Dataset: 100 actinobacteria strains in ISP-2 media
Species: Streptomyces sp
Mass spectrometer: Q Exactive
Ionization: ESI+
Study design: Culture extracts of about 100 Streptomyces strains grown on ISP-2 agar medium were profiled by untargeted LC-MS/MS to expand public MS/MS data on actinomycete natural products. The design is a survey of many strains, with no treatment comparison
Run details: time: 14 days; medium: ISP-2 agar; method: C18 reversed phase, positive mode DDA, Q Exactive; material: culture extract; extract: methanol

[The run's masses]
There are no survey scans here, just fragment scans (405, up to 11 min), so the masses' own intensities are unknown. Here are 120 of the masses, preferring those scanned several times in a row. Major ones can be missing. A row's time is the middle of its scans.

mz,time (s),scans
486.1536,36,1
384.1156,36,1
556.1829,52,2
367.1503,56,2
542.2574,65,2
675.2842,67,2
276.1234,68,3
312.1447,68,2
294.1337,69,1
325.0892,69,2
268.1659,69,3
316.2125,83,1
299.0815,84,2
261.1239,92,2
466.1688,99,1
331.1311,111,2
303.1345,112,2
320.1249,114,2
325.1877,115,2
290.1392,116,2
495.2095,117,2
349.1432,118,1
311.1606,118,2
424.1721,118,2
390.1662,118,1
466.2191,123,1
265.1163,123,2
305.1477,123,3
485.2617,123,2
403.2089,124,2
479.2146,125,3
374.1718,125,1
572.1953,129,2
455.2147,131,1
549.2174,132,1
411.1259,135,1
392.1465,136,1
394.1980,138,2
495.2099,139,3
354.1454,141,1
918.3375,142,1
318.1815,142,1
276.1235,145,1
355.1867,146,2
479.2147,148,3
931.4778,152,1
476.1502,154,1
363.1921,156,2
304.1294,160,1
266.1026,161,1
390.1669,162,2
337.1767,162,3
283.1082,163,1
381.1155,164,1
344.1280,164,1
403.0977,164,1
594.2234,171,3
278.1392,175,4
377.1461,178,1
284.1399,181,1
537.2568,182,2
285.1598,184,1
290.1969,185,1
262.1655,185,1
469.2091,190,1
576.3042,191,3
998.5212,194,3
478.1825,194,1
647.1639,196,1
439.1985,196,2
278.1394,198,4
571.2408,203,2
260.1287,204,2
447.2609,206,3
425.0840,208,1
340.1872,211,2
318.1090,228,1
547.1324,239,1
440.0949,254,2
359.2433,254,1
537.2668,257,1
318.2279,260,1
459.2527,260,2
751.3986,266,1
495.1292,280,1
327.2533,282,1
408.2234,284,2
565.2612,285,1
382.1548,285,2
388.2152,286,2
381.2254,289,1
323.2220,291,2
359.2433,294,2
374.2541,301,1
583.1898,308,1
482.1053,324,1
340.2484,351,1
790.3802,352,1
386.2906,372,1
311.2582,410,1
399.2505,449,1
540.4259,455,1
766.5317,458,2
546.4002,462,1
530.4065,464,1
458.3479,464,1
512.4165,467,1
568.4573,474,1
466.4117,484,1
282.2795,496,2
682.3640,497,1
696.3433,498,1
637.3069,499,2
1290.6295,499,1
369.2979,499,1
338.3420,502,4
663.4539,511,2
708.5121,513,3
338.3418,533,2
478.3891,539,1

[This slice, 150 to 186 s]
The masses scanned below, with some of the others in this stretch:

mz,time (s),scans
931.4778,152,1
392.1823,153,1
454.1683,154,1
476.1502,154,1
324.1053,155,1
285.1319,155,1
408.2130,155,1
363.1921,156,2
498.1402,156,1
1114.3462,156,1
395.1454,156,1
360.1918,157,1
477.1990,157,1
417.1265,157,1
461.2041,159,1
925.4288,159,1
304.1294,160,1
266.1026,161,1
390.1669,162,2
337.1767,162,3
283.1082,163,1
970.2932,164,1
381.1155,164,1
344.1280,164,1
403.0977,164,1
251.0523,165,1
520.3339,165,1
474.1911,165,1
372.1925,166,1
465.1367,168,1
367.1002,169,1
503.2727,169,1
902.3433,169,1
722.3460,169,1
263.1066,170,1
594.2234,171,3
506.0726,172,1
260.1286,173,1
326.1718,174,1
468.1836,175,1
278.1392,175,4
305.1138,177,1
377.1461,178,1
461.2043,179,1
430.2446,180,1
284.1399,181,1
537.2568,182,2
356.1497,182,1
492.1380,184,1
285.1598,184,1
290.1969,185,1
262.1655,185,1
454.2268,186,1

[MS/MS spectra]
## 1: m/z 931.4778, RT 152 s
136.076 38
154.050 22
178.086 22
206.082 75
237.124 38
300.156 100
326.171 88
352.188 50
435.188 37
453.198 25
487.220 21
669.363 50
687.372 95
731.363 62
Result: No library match. No confident formula. Low-mass fragments fit 154.050 C7H8NO3+, 136.076 C8H10NO+. Commonly read as 136.076 (tyrosine immonium), though other structures fit.

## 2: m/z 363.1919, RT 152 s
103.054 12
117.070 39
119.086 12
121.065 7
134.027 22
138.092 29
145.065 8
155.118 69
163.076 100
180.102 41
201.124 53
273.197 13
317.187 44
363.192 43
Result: Likely formula C19H26N2O5 ([M+H]+, ion C19H27N2O5+). Confidence 0.96.
Peaks:
  363.192 = precursor
  317.187 = C18H25N2O3+ (CH2O2 lost)
  273.197 = C17H25N2O+ (C2H2O4 lost)
  201.124 = C9H17N2O3+
  180.102 = C10H14NO2+
  163.076 = C10H11O2+
  155.118 = C8H15N2O+
  145.065 = C10H9O+
  138.092 = C8H12NO+
  121.065 = C8H9O+
  119.086 = C9H11+
  117.070 = C9H9+
  103.054 = C8H7+

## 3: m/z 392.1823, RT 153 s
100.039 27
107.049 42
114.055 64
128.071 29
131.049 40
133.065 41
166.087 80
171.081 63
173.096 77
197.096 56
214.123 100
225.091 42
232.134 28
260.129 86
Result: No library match. Candidate ion formulas, none certain: C19H26N3O6+, score 0.71. The first would be C19H25N3O6 as [M+H]+. Under C19H26N3O6+: fragments: 260.129 C15H18NO3+, 232.134 C14H18NO2+, 225.091 C15H13O2+, 214.123 C14H16NO+, 197.096 C14H13O+, 173.096 C12H13O+, 171.081 C12H11O+, 166.087 C9H12NO2+, 133.065 C9H9O+, 131.049 C9H7O+, 128.071 C6H10NO2+, 114.055 C5H8NO2+, 107.049 C7H7O+, 100.039 C4H6NO2+.

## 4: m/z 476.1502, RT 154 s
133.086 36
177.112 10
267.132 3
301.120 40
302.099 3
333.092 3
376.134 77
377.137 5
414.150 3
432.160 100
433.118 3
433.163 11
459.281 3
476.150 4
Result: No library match. Candidate ion formulas, none certain: C18H26N3O12+, score 0.26. Precursor loses CO2 to 432.160. Low-mass fragments fit 133.086 C6H13O3+. Commonly read as 133.086 (polyethylene glycol unit), though other structures fit.

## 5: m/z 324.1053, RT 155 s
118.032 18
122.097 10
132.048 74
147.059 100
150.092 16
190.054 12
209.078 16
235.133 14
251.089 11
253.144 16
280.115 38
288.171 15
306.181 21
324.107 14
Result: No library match. No confident formula. Precursor loses CO2 to 280.115. Low-mass fragments fit 150.092 C9H12NO+, 122.097 C8H12N+.

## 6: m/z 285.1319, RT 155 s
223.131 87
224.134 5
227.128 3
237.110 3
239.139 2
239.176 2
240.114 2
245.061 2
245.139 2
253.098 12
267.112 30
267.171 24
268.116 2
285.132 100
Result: Tentative composition C14H21O6+. This spectrum alone may not be enough to confirm it.

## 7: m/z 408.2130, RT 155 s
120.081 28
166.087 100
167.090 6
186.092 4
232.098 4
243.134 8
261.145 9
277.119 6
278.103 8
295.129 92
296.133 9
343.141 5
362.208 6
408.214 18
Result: Likely formula C20H29N3O6 ([M+H]+, ion C20H30N3O6+). Confidence 1.00. Likely class: Carboxylic acids and derivatives.
Structure candidates for C20H29N3O6 [M+H]+, most likely first:
  CCC(C)C(N)C(=O)NC(CCC(=O)NC(Cc1ccccc1)C(=O)O)C(=O)O (in silico), p=0.13
  CC(C)CC(N)C(=O)NC(CCC(=O)NC(Cc1ccccc1)C(=O)O)C(=O)O (in silico), p=0.07
  not listed, p=0.80
Peaks:
  408.214 = precursor
  362.208 = C19H28N3O4+ (CH2O2 lost)
  295.129 = C14H19N2O5+
  278.103 = C14H16NO5+
  277.119 = C14H17N2O4+
  261.145 = C11H21N2O5+
  243.134 = C11H19N2O4+
  232.098 = C13H14NO3+
  186.092 = C12H12NO+
  166.087 = C9H12NO2+
  120.081 = C8H10N+

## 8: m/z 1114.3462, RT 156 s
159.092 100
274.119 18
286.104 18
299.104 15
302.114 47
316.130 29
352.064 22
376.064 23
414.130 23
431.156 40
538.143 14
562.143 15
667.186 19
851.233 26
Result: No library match. No confident formula. Low-mass fragments fit 159.092 C10H11N2+. Commonly read as 159.092 (tryptophan immonium), though other structures fit.

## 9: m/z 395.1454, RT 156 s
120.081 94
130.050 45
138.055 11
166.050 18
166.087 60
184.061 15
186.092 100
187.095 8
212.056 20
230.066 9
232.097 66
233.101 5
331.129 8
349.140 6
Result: Likely formula C18H22N2O8 ([M+H]+, ion C18H23N2O8+). Confidence 1.00. Likely class: Carboxylic acids and derivatives.
Structure candidates for C18H22N2O8 [M+H]+, most likely first:
  O=C(O)CCC(=O)NC(CCC(=O)NC(Cc1ccccc1)C(=O)O)C(=O)O (in silico), p=0.16
  not listed, p=0.84
Peaks:
  349.140 = C17H21N2O6+ (CH2O2 lost)
  331.129 = C17H19N2O5+ (CH2O2 + H2O lost)
  232.097 = C13H14NO3+
  230.066 = C9H12NO6+
  212.056 = C9H10NO5+
  186.092 = C12H12NO+
  184.061 = C8H10NO4+
  166.087 = C9H12NO2+
  166.050 = C8H8NO3+
  138.055 = C7H8NO2+
  130.050 = C5H8NO3+
  120.081 = C8H10N+

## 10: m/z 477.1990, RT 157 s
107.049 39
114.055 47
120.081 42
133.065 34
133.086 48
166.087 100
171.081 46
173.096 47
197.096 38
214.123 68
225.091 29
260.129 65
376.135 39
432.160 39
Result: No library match. No confident formula. Low-mass fragments fit 133.086 C6H13O3+, 120.081 C8H10N+, 114.055 C5H8NO2+, 107.049 C7H7O+. Commonly read as 133.086 (polyethylene glycol unit), 120.081 (phenylalanine immonium), though other structures fit.

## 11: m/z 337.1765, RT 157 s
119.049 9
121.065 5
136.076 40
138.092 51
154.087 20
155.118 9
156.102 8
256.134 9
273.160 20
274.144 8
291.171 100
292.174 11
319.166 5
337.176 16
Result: Likely formula C17H24N2O5 ([M+H]+, ion C17H25N2O5+). Confidence 0.78.
Peaks:
  337.176 = precursor
  319.166 = C17H23N2O4+ (H2O lost)
  291.171 = C16H23N2O3+ (CH2O2 lost)
  274.144 = C16H20NO3+ (CH5NO2 lost)
  273.160 = C16H21N2O2+ (CH2O2 + H2O lost)
  256.134 = C16H18NO2+
  156.102 = C8H14NO2+
  155.118 = C8H15N2O+
  154.087 = C8H12NO2+
  138.092 = C8H12NO+
  136.076 = C8H10NO+
  121.065 = C8H9O+
  119.049 = C8H7O+

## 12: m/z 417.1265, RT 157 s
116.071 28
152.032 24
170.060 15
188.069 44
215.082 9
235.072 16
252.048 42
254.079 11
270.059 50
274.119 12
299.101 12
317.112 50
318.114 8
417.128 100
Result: Appears at about the same time as scan 9, and together they fit one molecule, C18H22N2O8, as [M+H]+ there and [M+Na]+ here. So this ion is probably C18H22N2NaO8+.
Peaks:
  417.128 = precursor
  299.101 = C14H16N2NaO4+
  270.059 = C9H13NNaO7+
  254.079 = C13H13NNaO3+
  252.048 = C9H11NNaO6+
  215.082 = C12H11N2O2+
  188.069 = C9H11NNaO2+
  170.060 = C11H8NO+
  152.032 = C5H7NNaO3+
  116.071 = C5H10NO2+

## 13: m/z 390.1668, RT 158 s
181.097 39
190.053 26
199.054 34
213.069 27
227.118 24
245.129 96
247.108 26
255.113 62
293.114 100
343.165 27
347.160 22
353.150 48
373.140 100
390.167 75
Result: The ion is C19H24N3O6+. Confidence 0.99.
Peaks:
  390.167 = precursor
  373.140 = C19H21N2O6+ (NH3 lost)
  347.160 = C18H23N2O5+ (HNCO lost)
  293.114 = C14H17N2O5+ (C5H7NO lost)
  255.113 = C15H15N2O2+
  247.108 = C13H15N2O3+
  245.129 = C14H17N2O2+
  227.118 = C14H15N2O+
  213.069 = C17H9+
  181.097 = C9H13N2O2+

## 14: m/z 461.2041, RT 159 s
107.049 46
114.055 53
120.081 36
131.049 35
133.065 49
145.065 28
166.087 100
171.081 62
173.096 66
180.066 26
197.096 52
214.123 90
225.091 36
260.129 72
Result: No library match. Candidate ion formulas, none certain: C20H34N2O8P+, score 0.13. Low-mass fragments fit 120.081 C8H10N+, 114.055 C5H8NO2+, 107.049 C7H7O+. Commonly read as 120.081 (phenylalanine immonium), though other structures fit.

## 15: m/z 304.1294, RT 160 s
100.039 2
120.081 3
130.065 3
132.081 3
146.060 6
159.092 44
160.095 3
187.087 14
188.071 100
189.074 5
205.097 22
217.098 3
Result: Likely formula C15H17N3O4 ([M+H]+, ion C15H18N3O4+). Confidence 0.96. Likely class: Carboxylic acids and derivatives.
Structure candidates for C15H17N3O4 [M+H]+, most likely first:
  CC(=O)NCC(=O)NC(Cc1c[nH]c2ccccc12)C(=O)O (in silico), p=0.18
  not listed, p=0.82
Peaks:
  205.097 = C11H13N2O2+ (C4H5NO2 lost)
  188.071 = C11H10NO2+
  187.087 = C11H11N2O+
  159.092 = C10H11N2+
  146.060 = C9H8NO+

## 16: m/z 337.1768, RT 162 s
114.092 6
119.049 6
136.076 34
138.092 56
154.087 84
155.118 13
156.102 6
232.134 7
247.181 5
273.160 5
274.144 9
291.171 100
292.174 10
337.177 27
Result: Likely formula C17H24N2O5 ([M+H]+, ion C17H25N2O5+). Confidence 0.79.
Peaks:
  337.177 = precursor
  291.171 = C16H23N2O3+ (CH2O2 lost)
  274.144 = C16H20NO3+ (CH5NO2 lost)
  273.160 = C16H21N2O2+ (CH2O2 + H2O lost)
  247.181 = C15H23N2O+ (C2H2O4 lost)
  232.134 = C14H18NO2+
  156.102 = C8H14NO2+
  155.118 = C8H15N2O+
  154.087 = C8H12NO2+
  138.092 = C8H12NO+
  136.076 = C8H10NO+
  119.049 = C8H7O+
  114.092 = C6H12NO+

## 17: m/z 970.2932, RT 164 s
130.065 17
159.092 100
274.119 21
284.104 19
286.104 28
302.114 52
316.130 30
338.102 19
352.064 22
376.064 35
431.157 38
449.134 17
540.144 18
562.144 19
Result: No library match. No confident formula. Low-mass fragments fit 159.092 C10H11N2+, 130.065 C9H8N+. Commonly read as 159.092 (tryptophan immonium), 130.065 (indole methylene), though other structures fit.

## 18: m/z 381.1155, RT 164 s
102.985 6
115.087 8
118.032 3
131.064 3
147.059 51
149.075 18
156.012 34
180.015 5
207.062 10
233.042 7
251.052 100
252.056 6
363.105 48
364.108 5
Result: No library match. Candidate ion formulas, none certain: C14H25N2O6S2+, score 0.24. Precursor loses H2O to 363.105. Low-mass fragments fit 115.087 C5H11N2O+.

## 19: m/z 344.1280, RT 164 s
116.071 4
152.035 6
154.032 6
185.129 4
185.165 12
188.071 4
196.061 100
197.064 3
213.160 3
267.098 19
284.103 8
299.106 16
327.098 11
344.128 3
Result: Tentative composition C14H22N3O5S+. Confidence 0.55.
Peaks:
  344.128 = precursor
  299.106 = C13H19N2O4S+ (CH3NO lost)
  267.098 = C12H15N2O5+ (C2H7NS lost)
  196.061 = C9H10NO4+
  188.071 = C11H10NO2+
  154.032 = C7H8NOS+
  152.035 = C7H6NO3+

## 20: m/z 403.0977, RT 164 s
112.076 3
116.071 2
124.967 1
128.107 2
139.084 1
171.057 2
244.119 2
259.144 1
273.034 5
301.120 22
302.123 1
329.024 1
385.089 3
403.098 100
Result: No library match. No confident formula. Low-mass fragments fit 128.107 C7H14NO+, 116.071 C5H10NO2+, 112.076 C6H10NO+.

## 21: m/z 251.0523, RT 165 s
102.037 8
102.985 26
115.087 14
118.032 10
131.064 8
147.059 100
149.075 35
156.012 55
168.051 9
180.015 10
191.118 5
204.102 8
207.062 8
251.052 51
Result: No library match. Candidate ion formulas, none certain: C8H15N2O3S2+, score 0.85. The first would be C8H14N2O3S2 as [M+H]+. Under C8H15N2O3S2+: peaks explained: 207.062 C7H15N2OS2+, 180.015 C5H10NO2S2+, 168.051 C5H14NOS2+, 156.012 C6H6NO2S+, 149.075 C5H13N2OS+, 147.059 C5H11N2OS+, 131.064 C5H11N2S+, 118.032 C4H8NOS+, 115.087 C5H11N2O+, 102.985 C3H3O2S+, 102.037 C4H8NS+.

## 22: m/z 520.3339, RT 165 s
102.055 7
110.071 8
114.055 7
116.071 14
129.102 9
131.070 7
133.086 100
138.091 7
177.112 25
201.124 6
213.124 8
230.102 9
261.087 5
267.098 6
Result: Likely undecaethylene glycol, OCCOCCOCCOCCOCCOCCOCCOCCOCCOCCOCCO (C22H46O12, [M+NH4]+). Confidence 0.83.
Structure candidates for C22H46O12 [M+NH4]+, most likely first:
  undecaethylene glycol, OCCOCCOCCOCCOCCOCCOCCOCCOCCOCCOCCO, p=0.83
  not listed, p=0.17
Peaks:
  230.102 = C10H16NO5+
  177.112 = C8H17O4+ (*CCOCCOCCOCCO)
  133.086 = C6H13O3+ (*CCOCCOCCO)
  131.070 = C6H11O3+

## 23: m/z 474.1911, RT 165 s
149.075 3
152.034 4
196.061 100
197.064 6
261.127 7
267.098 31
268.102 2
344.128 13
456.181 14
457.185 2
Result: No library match. Candidate ion formulas, none certain: C20H32N3O8S+, score 0.33. Precursor loses H2O to 456.181.

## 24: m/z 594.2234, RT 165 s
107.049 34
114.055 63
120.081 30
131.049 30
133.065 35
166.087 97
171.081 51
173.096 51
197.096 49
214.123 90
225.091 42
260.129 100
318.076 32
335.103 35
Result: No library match. No confident formula. Low-mass fragments fit 120.081 C8H10N+, 114.055 C5H8NO2+, 107.049 C7H7O+. Commonly read as 120.081 (phenylalanine immonium), though other structures fit.

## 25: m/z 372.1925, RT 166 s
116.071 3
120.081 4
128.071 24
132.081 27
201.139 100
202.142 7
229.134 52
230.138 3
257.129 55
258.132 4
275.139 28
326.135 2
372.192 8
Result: Likely formula C20H25N3O4 ([M+H]+, ion C20H26N3O4+). Confidence 0.98. Likely class: Carboxylic acids and derivatives.
Peaks:
  372.192 = precursor
  275.139 = C15H19N2O3+ (C5H7NO lost)
  257.129 = C15H17N2O2+
  229.134 = C14H17N2O+
  201.139 = C13H17N2+
  132.081 = C9H10N+
  128.071 = C6H10NO2+

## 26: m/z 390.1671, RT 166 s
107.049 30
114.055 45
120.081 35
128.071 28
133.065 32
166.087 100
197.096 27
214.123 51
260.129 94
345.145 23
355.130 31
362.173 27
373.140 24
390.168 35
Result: Tentative composition C19H24N3O6+. Confidence 0.78.
Peaks:
  390.168 = precursor
  373.140 = C19H21N2O6+ (NH3 lost)
  362.173 = C18H24N3O5+ (CO lost)
  355.130 = C19H19N2O5+ (H2O + NH3 lost)
  345.145 = C18H21N2O5+ (CH3NO lost)
  260.129 = C15H18NO3+
  214.123 = C14H16NO+
  197.096 = C14H13O+
  166.087 = C9H12NO2+
  133.065 = C9H9O+
  128.071 = C6H10NO2+
  120.081 = C8H10N+
  114.055 = C5H8NO2+
  107.049 = C7H7O+

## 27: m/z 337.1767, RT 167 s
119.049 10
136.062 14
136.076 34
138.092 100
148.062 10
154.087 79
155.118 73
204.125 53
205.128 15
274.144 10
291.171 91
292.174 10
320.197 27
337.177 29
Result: Likely formula C17H24N2O5 ([M+H]+, ion C17H25N2O5+). Confidence 0.77.
Peaks:
  337.177 = precursor
  291.171 = C16H23N2O3+ (CH2O2 lost)
  274.144 = C16H20NO3+ (CH5NO2 lost)
  204.125 = C12H16N2O+•
  155.118 = C8H15N2O+
  154.087 = C8H12NO2+
  138.092 = C8H12NO+
  136.076 = C8H10NO+
  119.049 = C8H7O+

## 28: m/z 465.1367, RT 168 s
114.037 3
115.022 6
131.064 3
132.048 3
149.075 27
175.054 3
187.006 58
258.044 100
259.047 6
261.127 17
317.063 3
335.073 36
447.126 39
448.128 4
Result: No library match. Candidate ion formulas, none certain: C18H29N2O8S2+, score 0.27. Precursor loses H2O to 447.126.

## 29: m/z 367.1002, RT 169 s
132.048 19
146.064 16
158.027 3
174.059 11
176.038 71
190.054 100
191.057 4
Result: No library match. Candidate ion formulas, none certain: C13H23N2O6S2+, score 0.23.

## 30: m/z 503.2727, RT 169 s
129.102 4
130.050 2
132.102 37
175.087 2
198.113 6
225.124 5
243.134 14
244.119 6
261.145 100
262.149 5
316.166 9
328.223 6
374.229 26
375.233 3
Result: Likely formula C22H38N4O9 ([M+H]+, ion C22H39N4O9+). Confidence 0.97. Likely class: Carboxylic acids and derivatives.
Structure candidates for C22H38N4O9 [M+H]+, most likely first:
  CC(C)CC(NC(=O)CCC(NC(=O)C(CC(C)C)NC(=O)CCC(N)C(=O)O)C(=O)O)C(=O)O (in silico), p=0.12
  not listed, p=0.88
Peaks:
  374.229 = C17H32N3O6+
  328.223 = C16H30N3O4+
  261.145 = C11H21N2O5+
  244.119 = C11H18NO5+
  243.134 = C11H19N2O4+
  225.124 = C11H17N2O3+
  198.113 = C10H16NO3+
  132.102 = C6H14NO2+

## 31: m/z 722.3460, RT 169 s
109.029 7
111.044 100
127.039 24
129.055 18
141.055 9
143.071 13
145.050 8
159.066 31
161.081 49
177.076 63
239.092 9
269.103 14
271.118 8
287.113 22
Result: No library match. Candidate ion formulas, none certain: C29H56NO19+, score 0.22. Low-mass fragments fit 143.071 C7H11O3+, 141.055 C7H9O3+, 129.055 C6H9O3+, 127.039 C6H7O3+, 111.044 C6H7O2+, 109.029 C6H5O2+.

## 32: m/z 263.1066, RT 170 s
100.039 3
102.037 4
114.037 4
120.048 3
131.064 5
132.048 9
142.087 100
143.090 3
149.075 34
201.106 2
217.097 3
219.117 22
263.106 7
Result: Likely formula C10H18N2O4S ([M+H]+, ion C10H19N2O4S+). Confidence 0.74.
Peaks:
  263.106 = precursor
  219.117 = C9H19N2O2S+ (CO2 lost)
  149.075 = C5H13N2OS+
  142.087 = C7H12NO2+
  132.048 = C5H10NOS+
  131.064 = C5H11N2S+
  114.037 = C5H8NS+
  102.037 = C4H8NS+

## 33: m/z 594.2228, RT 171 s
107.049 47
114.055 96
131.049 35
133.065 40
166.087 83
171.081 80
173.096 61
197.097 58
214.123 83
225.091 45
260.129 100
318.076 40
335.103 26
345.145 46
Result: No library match. No confident formula. Low-mass fragments fit 114.055 C5H8NO2+, 107.049 C7H7O+.

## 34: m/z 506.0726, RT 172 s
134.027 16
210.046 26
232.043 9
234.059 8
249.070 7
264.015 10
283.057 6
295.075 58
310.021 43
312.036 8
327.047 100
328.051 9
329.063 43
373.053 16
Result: Reads as metal adduct ion. Confidence 0.53.

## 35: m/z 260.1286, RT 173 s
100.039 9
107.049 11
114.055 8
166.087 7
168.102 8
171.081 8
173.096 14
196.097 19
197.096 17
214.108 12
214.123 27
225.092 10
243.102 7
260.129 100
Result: The ion is C15H18NO3+. Confidence 0.99.
Peaks:
  260.129 = precursor
  243.102 = C15H15O3+ (NH3 lost)
  225.092 = C15H13O2+ (H2O + NH3 lost)
  214.123 = C14H16NO+ (CH2O2 lost)
  197.096 = C14H13O+ (CH5NO2 lost)
  196.097 = C10H14NO3+ (C5H4 lost)
  173.096 = C12H13O+ (C3H5NO2 lost)
  171.081 = C12H11O+ (C3H7NO2 lost)
  168.102 = C9H14NO2+ (C6H4O lost)
  166.087 = C9H12NO2+ (C6H6O lost)
  114.055 = C5H8NO2+
  107.049 = C7H7O+
  100.039 = C4H6NO2+

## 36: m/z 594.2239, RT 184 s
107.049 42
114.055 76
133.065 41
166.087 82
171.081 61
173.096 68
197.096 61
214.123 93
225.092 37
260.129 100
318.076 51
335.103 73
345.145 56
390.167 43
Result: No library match. No confident formula. Low-mass fragments fit 114.055 C5H8NO2+, 107.049 C7H7O+.

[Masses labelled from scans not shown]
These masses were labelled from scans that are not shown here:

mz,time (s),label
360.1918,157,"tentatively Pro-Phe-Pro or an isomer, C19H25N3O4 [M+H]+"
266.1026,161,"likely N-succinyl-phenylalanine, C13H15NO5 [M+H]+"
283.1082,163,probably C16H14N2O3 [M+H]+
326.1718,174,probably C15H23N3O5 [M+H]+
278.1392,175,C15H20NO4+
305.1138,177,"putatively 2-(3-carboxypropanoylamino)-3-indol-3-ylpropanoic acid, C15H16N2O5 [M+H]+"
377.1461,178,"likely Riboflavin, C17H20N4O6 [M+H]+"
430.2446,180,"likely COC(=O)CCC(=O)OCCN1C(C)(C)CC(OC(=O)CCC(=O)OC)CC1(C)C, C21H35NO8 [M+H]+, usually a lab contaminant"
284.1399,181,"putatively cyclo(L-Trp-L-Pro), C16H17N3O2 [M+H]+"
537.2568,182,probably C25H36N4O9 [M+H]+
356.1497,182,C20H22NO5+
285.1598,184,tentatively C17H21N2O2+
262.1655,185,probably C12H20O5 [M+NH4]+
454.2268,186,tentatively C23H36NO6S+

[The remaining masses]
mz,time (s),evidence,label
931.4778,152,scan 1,unassigned
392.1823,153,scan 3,unassigned
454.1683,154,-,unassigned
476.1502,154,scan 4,unassigned
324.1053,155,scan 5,unassigned
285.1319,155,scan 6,tentatively C14H21O6+
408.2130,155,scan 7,probably C20H29N3O6 [M+H]+
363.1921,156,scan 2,probably C19H26N2O5 [M+H]+
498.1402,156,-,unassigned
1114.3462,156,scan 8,unassigned
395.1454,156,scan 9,probably C18H22N2O8 [M+H]+
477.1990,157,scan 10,unassigned
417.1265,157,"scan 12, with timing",probably [M+Na]+ of the molecule that gives 395.1454 (C18H22N2O8)
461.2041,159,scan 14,unassigned
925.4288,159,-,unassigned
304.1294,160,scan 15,probably C15H17N3O4 [M+H]+
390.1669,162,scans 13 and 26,C19H24N3O6+
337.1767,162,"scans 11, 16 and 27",probably C17H24N2O5 [M+H]+
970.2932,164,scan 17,unassigned
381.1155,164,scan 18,unassigned
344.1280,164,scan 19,tentatively C14H22N3O5S+
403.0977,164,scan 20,unassigned
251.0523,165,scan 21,unassigned
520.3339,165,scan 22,"likely undecaethylene glycol, C22H46O12 [M+NH4]+, usually a lab contaminant"
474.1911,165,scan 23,unassigned
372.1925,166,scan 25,probably C20H25N3O4 [M+H]+
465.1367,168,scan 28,unassigned
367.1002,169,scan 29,unassigned
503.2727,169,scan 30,probably C22H38N4O9 [M+H]+
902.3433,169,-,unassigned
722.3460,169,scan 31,unassigned
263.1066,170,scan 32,probably C10H18N2O4S [M+H]+
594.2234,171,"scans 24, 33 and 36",unassigned
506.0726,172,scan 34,probably a metal adduct ion
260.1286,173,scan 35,C15H18NO3+
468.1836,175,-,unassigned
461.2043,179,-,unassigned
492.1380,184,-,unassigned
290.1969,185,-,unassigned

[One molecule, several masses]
- At 156 s, 2 masses probably come from one molecule, C18H22N2O8: 395.1454 [M+H]+ and 417.1265 [M+Na]+.